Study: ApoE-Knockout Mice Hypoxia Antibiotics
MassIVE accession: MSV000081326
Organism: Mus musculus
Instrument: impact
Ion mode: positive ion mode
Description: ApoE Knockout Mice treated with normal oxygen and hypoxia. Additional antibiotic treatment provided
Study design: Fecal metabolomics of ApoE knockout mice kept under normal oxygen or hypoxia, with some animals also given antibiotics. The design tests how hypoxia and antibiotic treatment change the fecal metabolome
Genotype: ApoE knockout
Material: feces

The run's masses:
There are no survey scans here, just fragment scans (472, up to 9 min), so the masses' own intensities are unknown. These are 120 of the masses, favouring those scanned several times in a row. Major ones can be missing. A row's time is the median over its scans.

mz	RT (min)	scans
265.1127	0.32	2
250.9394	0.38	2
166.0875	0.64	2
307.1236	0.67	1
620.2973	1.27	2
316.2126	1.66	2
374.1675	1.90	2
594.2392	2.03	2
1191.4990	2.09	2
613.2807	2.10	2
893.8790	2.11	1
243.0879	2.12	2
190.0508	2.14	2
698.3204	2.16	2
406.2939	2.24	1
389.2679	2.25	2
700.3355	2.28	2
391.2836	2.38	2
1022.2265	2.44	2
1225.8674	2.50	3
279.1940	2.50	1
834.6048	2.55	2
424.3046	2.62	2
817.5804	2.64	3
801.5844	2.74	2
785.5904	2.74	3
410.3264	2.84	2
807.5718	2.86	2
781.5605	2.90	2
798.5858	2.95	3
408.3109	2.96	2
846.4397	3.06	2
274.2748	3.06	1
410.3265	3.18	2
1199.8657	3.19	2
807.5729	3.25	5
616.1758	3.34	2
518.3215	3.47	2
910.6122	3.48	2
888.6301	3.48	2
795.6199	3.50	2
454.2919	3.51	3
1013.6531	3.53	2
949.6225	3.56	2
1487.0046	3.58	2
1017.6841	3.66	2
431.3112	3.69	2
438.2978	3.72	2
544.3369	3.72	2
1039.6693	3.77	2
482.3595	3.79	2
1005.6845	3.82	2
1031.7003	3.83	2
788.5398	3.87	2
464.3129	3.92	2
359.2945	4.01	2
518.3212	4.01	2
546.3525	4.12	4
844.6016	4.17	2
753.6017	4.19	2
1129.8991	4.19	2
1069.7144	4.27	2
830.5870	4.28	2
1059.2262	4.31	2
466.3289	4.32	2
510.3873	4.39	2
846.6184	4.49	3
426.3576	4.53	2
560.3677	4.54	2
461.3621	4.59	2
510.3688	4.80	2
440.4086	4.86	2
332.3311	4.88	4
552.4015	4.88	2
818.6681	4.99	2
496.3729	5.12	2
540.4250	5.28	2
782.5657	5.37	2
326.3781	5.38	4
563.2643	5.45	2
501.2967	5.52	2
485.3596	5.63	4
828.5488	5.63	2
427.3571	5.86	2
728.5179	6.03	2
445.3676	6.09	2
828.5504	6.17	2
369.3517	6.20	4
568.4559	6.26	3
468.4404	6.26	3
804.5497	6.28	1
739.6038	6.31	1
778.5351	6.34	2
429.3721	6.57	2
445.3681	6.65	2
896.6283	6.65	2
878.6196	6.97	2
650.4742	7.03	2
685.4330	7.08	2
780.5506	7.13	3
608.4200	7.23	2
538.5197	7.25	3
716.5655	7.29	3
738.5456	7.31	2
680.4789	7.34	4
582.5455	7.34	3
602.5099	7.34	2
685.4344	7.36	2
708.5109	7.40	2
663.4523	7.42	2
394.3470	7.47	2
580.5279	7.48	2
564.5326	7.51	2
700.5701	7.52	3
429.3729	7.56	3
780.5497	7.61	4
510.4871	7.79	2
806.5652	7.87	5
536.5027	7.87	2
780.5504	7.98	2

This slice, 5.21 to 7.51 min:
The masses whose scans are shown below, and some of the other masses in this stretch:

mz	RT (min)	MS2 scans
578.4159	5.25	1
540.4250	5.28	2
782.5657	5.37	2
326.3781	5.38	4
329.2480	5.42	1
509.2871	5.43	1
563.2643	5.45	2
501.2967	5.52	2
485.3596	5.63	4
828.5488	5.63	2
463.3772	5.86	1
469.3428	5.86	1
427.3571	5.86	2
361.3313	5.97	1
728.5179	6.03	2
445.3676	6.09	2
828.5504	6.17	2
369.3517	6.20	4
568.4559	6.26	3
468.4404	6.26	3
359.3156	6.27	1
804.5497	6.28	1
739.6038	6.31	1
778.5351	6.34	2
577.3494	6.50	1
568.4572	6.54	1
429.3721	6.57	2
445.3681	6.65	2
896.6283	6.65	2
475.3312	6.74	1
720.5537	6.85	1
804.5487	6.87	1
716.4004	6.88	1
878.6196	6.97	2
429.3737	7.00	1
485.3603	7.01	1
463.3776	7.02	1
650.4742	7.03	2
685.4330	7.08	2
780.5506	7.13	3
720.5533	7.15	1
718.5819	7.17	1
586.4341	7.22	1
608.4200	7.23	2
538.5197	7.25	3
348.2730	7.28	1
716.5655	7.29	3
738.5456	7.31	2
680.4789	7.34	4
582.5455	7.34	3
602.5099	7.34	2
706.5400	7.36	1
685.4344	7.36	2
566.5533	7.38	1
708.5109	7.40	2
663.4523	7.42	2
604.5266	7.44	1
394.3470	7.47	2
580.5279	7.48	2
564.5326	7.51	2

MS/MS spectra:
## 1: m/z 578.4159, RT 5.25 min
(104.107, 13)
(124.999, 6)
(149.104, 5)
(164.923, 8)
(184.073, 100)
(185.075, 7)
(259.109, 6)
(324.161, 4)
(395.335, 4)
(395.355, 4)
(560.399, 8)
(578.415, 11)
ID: Likely the lipid LPC 22:1 (C30H60NO7P, [M+H]+). Confidence 0.84.
Annotated peaks:
  578.415 C30H61NO7P+ (precursor)
  395.355 C25H47O3+
  259.109 C12H20O4P+
  184.073 C5H15NO4P+
  124.999 C2H6O4P+
  104.107 C5H14NO+

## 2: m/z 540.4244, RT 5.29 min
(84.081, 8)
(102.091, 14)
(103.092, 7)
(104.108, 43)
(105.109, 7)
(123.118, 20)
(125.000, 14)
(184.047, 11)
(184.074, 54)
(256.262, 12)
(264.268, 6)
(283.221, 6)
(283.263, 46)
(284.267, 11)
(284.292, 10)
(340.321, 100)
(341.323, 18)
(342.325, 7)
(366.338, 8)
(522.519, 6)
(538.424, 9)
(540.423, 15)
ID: Small ions: 104.108 C5H14NO+, 84.081 C5H10N+. Often a marker: 104.108 (choline); isomers are possible. No formula scored well. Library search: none.

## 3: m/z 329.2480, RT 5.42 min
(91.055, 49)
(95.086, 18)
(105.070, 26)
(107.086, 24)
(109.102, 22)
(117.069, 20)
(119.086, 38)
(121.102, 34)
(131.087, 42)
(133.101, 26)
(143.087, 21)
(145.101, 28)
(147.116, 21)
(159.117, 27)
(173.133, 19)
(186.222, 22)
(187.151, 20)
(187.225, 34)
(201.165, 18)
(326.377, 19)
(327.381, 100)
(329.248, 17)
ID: Tentatively the lipid FA 22:6 (C22H32O2, [M+H]+). Confidence 0.55.
Annotated peaks:
  329.248 C22H33O2+ (precursor)
  201.165 C15H21+
  173.133 C13H17+
  159.117 C12H15+
  147.116 C11H15+
  145.101 C11H13+
  143.087 C11H11+
  133.101 C10H13+
  131.087 C10H11+
  121.102 C9H13+
  119.086 C9H11+
  117.069 C9H9+
  109.102 C8H13+
  107.086 C8H11+
  105.070 C8H9+
  95.086 C7H11+
  91.055 C7H7+

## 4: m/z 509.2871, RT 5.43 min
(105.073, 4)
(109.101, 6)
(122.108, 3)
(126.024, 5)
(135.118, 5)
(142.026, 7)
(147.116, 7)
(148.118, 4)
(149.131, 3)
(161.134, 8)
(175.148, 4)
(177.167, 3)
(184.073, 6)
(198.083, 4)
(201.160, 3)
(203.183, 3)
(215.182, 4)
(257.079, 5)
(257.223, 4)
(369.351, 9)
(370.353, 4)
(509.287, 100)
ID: Small ions: 135.118 C10H15+, 109.101 C8H13+. No formula scored well. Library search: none.

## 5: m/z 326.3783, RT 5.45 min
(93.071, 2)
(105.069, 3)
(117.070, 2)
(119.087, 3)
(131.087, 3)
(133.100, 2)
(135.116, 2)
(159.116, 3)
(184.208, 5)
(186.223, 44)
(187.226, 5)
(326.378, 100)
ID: [M]+ of C22H48N; probably Didecyl-dimethylammonium, CCCCCCCCCC[N+](C)(C)CCCCCCCCCC or a near isomer. Confidence 0.80.
Annotated peaks:
  326.378 C22H48N+ (precursor)
  186.223 C12H28N+
  184.208 C12H26N+

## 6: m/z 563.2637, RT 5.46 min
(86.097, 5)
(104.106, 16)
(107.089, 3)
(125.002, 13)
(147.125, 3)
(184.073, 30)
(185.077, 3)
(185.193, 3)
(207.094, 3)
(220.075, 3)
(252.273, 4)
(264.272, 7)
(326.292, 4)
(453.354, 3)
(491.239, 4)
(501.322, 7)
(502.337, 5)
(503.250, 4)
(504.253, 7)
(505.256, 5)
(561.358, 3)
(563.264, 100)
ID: Small ions: 147.125 C5H15N4O+, 104.106 C5H14NO+, 86.097 C5H12N+. Often a marker: 104.106 (choline); isomers are possible. No formula scored well. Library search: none.

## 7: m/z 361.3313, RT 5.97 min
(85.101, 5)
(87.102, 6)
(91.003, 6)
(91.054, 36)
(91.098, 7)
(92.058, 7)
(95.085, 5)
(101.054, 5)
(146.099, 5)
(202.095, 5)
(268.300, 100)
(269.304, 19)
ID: Small ions: 91.054 C7H7+. Often a marker: 91.054 (benzyl or tropylium); isomers are possible. Formula candidates: C22H41N4+, score 0.08. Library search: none.

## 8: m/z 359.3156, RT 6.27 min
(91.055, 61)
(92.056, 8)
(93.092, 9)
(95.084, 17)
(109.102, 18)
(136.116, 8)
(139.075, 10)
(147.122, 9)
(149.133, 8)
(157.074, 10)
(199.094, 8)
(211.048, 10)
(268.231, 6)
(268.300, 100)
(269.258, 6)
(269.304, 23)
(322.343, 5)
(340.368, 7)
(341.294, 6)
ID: Ion formula C21H43O4+; adduct and structure open. This scan alone may not settle the call.

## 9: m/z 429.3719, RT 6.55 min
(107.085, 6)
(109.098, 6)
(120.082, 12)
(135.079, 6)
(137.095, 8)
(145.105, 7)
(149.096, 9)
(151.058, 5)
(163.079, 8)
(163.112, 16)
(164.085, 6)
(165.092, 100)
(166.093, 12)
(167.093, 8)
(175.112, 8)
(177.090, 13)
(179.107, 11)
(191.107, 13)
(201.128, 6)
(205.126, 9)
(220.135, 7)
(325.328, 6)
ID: Formula candidates: C29H49O2+, score 0.58. Under C29H49O2+: assigned ions: 201.128 C14H17O+, 191.107 C12H15O2+, 179.107 C11H15O2+, 175.112 C12H15O+, 165.092 C10H13O2+, 163.112 C11H15O+, 149.096 C10H13O+. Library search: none.

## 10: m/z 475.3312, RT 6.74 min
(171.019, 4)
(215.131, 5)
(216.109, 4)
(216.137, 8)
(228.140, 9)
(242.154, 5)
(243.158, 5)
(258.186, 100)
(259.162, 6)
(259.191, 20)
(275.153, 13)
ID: Ion formula probably C31H43N2O2+. This scan alone may not settle the call. Confidence 0.72.
Annotated peaks:
  275.153 C19H19N2+
  258.186 C17H24NO+
  242.154 C16H20NO+
  228.140 C15H18NO+

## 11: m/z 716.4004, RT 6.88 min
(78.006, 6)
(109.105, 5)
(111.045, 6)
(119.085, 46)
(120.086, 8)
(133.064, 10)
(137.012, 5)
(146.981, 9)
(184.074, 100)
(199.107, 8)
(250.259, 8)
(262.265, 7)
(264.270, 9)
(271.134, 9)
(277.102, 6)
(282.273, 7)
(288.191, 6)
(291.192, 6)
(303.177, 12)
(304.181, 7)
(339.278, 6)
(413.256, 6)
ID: Small ions: 119.085 C9H11+, 111.045 C6H7O2+. No formula scored well. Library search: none.

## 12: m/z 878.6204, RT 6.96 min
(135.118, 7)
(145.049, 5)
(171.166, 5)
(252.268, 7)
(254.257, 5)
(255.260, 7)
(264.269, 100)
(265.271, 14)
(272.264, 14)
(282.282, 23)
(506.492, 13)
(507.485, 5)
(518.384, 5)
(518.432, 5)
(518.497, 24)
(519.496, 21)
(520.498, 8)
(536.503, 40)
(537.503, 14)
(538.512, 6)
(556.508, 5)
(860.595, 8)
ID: Tentatively the lipid Hex2Cer 34:1;O3 (C46H87NO14, [M+H]+). Confidence 0.82.
Annotated peaks:
  536.503 C34H66NO3+
  518.497 C34H64NO2+
  506.492 C33H64NO2+
  264.269 C18H34N+
  252.268 C17H34N+
  145.049 C6H9O4+
  135.118 C10H15+

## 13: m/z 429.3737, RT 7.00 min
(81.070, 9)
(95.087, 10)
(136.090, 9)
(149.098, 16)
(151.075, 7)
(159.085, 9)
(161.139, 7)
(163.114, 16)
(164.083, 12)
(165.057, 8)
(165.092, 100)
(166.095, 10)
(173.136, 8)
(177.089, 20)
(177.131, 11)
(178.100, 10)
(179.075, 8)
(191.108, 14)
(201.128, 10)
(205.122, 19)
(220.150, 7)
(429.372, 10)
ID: Ion formula probably C29H49O2+. Confidence 0.81.
Annotated peaks:
  429.372 C29H49O2+ (precursor)
  205.122 C13H17O2+
  201.128 C14H17O+
  191.108 C12H15O2+
  178.100 C11H14O2+•
  165.092 C10H13O2+
  164.083 C10H12O2+•
  151.075 C9H11O2+
  95.087 C7H11+
  81.070 C6H9+

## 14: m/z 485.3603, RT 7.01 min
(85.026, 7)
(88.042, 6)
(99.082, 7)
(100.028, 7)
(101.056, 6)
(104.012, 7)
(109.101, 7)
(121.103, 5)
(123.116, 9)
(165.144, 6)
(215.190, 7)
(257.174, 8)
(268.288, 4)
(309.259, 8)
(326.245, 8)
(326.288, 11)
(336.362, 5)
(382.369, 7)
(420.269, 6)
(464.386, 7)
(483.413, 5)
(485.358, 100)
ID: Ion formula probably C29H50NaO4+. Another ion of the same compound would help confirm this.

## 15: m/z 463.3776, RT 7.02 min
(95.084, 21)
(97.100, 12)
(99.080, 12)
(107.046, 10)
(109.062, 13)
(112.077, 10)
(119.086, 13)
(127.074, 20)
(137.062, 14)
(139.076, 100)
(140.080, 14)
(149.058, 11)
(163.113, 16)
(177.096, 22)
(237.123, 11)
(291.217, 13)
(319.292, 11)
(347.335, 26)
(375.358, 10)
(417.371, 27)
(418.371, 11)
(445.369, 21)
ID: Ion formula probably C29H51O4+. This scan alone may not settle the call.

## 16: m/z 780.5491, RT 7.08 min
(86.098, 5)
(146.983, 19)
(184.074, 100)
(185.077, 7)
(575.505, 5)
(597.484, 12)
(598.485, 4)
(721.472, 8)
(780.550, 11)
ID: Ion formula probably C42H80NNaO8P+. Confidence 0.62.
Annotated peaks:
  780.550 C42H80NNaO8P+ (precursor)
  86.098 C5H12N+

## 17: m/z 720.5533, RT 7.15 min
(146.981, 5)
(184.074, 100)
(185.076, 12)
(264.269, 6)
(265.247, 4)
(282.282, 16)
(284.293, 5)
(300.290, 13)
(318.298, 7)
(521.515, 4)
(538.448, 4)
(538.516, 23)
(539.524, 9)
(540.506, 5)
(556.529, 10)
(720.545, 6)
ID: Likely the lipid PC 31:0 (C39H78NO8P, [M+H]+). Confidence 0.88.
Annotated peaks:
  556.529 C34H70NO4+
  538.448 C32H60NO5+
  300.290 C18H38NO2+
  264.269 C18H34N+
  184.074 C5H15NO4P+

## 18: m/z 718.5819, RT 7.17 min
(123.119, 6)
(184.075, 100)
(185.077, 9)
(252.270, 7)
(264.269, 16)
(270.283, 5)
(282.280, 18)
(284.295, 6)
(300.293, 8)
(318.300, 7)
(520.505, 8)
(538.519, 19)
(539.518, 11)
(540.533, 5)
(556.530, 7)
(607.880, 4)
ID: Mass differences fit C6H12O6 to 538.519. No formula scored well. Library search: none. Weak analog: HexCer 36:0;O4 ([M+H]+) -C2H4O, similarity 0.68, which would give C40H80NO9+.

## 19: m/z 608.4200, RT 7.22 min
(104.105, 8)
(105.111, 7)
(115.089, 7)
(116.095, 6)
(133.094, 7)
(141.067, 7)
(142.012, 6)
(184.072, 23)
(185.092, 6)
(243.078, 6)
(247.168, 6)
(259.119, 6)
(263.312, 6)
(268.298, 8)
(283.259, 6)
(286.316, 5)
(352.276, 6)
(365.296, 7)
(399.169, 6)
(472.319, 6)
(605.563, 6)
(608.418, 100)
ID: Ion formula probably C36H60NNaO3P+. Another ion of the same compound would help confirm this.

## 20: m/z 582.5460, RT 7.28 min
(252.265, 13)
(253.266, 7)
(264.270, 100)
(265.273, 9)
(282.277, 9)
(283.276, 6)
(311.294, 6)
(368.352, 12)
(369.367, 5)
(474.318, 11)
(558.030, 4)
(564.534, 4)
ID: Tentatively the lipid Cer 36:1;O3 (C36H71NO4, [M+H]+). Confidence 0.59.
Annotated peaks:
  564.534 C36H70NO3+ (H2O lost)
  368.352 C23H46NO2+
  311.294 C20H39O2+
  264.270 C18H34N+

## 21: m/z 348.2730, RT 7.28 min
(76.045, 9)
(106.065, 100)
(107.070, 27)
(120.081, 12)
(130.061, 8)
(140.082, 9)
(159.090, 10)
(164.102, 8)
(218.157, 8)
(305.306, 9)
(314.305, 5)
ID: Small ions: 120.081 C8H10N+, 106.065 C7H8N+. Formula candidates: C18H38NO5+, score 0.15. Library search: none.

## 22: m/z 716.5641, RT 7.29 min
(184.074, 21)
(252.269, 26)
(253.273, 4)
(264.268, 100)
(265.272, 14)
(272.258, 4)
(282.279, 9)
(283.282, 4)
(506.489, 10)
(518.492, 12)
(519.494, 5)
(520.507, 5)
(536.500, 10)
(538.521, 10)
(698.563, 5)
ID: Tentatively the lipid HexCer 34:1;O3 (C40H77NO9, [M+H]+). Confidence 0.69.
Annotated peaks:
  698.563 C40H76NO8+ (H2O lost)
  538.521 C34H68NO3+
  520.507 C34H66NO2+
  518.492 C34H64NO2+
  282.279 C18H36NO+
  272.258 C16H34NO2+
  264.268 C18H34N+
  252.269 C17H34N+

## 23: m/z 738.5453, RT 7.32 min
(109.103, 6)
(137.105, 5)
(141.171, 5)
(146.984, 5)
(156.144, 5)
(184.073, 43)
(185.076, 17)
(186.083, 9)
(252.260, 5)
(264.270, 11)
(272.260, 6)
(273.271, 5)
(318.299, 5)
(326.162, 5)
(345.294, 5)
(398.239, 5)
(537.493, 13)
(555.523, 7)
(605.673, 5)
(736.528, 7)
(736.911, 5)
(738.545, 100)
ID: Elutes with scan 22, and the two masses fit one molecule, C40H77NO9, as [M+H]+ there and [M+Na]+ here. Going by this scan only: Tentatively the lipid PC O-34:5 (C42H76NO7P, [M+H]+). This scan alone may not settle the call. Confidence 0.68.
Annotated peaks:
  738.545 C42H77NO7P+ (precursor)
  537.493 C37H63NO+•
  318.299 C18H40NO3+
  272.260 C16H34NO2+
  264.270 C18H34N+
  184.073 C5H15NO4P+
  146.984 C4H4O4P+

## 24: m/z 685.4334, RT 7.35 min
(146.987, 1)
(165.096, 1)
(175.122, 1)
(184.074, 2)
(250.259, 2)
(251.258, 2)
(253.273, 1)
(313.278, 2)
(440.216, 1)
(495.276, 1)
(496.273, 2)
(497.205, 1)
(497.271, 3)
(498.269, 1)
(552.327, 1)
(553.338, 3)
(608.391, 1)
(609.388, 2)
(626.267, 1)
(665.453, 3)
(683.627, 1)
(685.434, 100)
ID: No formula scored well. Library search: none.

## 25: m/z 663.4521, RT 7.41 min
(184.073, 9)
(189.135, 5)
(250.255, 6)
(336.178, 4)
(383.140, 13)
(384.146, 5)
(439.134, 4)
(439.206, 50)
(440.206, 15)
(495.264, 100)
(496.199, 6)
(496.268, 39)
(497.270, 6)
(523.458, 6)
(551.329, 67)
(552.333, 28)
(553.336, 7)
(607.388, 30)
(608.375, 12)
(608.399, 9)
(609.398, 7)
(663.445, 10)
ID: Neutral formula C42H63O4P ([M+H]+); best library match Tris(2,4-di-tert-butylphenyl)phosphate, SMILES CC(C)(C)c1ccc(OP(=O)(Oc2ccc(C(C)(C)C)cc2C(C)(C)C)Oc2ccc(C(C)(C)C)cc2C(C)(C)C)c(C(C)(C)C)c1.
Annotated peaks:
  551.329 C34H48O4P+
  495.264 C30H40O4P+
  439.206 C26H32O4P+
  383.140 C22H24O4P+

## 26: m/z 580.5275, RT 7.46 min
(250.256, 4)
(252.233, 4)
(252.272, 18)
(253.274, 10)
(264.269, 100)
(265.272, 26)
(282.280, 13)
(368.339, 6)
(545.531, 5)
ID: Likely formula C36H69NO4 ([M+H]+, ion C36H70NO4+). Confidence 0.93.
Annotated peaks:
  282.280 C18H36NO+
  264.269 C18H34N+
  252.233 C16H30NO+

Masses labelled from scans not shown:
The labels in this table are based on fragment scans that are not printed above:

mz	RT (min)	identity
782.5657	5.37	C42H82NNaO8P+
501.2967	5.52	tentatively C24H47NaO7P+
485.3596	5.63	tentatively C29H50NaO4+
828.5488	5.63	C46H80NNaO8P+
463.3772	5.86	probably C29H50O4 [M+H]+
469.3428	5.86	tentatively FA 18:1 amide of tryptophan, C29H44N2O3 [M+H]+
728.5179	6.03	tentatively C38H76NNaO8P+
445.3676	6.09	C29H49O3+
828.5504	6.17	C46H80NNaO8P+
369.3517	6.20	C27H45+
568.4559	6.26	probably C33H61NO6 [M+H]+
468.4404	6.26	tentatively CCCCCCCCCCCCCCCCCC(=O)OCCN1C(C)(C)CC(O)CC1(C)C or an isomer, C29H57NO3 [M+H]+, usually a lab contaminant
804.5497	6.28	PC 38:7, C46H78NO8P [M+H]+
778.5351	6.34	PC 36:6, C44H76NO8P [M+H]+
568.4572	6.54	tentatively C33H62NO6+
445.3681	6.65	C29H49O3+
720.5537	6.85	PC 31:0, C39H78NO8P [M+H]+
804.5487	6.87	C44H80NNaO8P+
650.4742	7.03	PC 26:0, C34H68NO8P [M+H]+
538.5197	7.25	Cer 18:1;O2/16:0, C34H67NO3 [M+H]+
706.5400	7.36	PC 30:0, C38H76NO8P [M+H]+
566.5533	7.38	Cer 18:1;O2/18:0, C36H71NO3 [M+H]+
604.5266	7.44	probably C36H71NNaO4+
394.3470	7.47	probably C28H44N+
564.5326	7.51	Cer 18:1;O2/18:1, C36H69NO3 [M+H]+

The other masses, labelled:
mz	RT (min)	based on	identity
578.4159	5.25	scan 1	likely LPC 22:1, C30H60NO7P [M+H]+
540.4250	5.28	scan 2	unknown
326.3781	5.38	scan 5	likely Didecyl-dimethylammonium or an isomer, C22H48N [M]+, usually a lab contaminant
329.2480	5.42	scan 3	tentatively FA 22:6, C22H32O2 [M+H]+
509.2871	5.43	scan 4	unknown
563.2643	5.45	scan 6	unknown
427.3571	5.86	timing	probably [M+H-2H2O]+ of the molecule that gives 463.3772 (C29H50O4)
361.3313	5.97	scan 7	unknown
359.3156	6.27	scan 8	probably C21H43O4+
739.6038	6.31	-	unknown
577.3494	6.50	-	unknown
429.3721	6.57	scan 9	unknown
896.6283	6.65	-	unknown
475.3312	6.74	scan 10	tentatively C31H43N2O2+
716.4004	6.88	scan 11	unknown
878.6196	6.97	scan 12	tentatively Hex2Cer 34:1;O3, C46H87NO14 [M+H]+
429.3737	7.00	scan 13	tentatively C29H49O2+
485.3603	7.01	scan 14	tentatively C29H50NaO4+
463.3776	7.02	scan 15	tentatively C29H51O4+
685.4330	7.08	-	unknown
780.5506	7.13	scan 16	tentatively C42H80NNaO8P+
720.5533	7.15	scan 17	likely PC 31:0, C39H78NO8P [M+H]+
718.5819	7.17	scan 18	unknown
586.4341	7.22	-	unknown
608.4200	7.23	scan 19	tentatively C36H60NNaO3P+
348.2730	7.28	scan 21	unknown
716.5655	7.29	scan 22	tentatively HexCer 34:1;O3, C40H77NO9 [M+H]+
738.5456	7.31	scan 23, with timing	tentatively PC O-34:5, C42H76NO7P [M+H]+, though it may just be [M+Na]+ of the molecule that gives 716.5655 (tentatively HexCer 34:1;O3)
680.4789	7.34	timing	probably [M+NH4]+ of the molecule that gives 663.4523 (putatively Tris(2,4-di-tert-butylphenyl)phosphate), usually a lab contaminant
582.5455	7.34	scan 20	tentatively Cer 36:1;O3, C36H71NO4 [M+H]+
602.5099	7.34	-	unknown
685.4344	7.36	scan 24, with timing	probably [M+Na]+ of the molecule that gives 663.4523 (putatively Tris(2,4-di-tert-butylphenyl)phosphate), usually a lab contaminant
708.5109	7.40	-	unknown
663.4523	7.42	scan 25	putatively Tris(2,4-di-tert-butylphenyl)phosphate, C42H63O4P [M+H]+, usually a lab contaminant
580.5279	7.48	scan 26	probably C36H69NO4 [M+H]+

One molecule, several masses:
- At 5.86 min, 2 masses probably come from one molecule, C29H50O4: 463.3772 [M+H]+ and 427.3571 [M+H-2H2O]+.
- At 7.42 min, 3 masses probably come from one molecule, putatively Tris(2,4-di-tert-butylphenyl)phosphate (C42H63O4P), usually a lab contaminant: 663.4523 [M+H]+, 685.4344 [M+Na]+ and 680.4789 [M+NH4]+.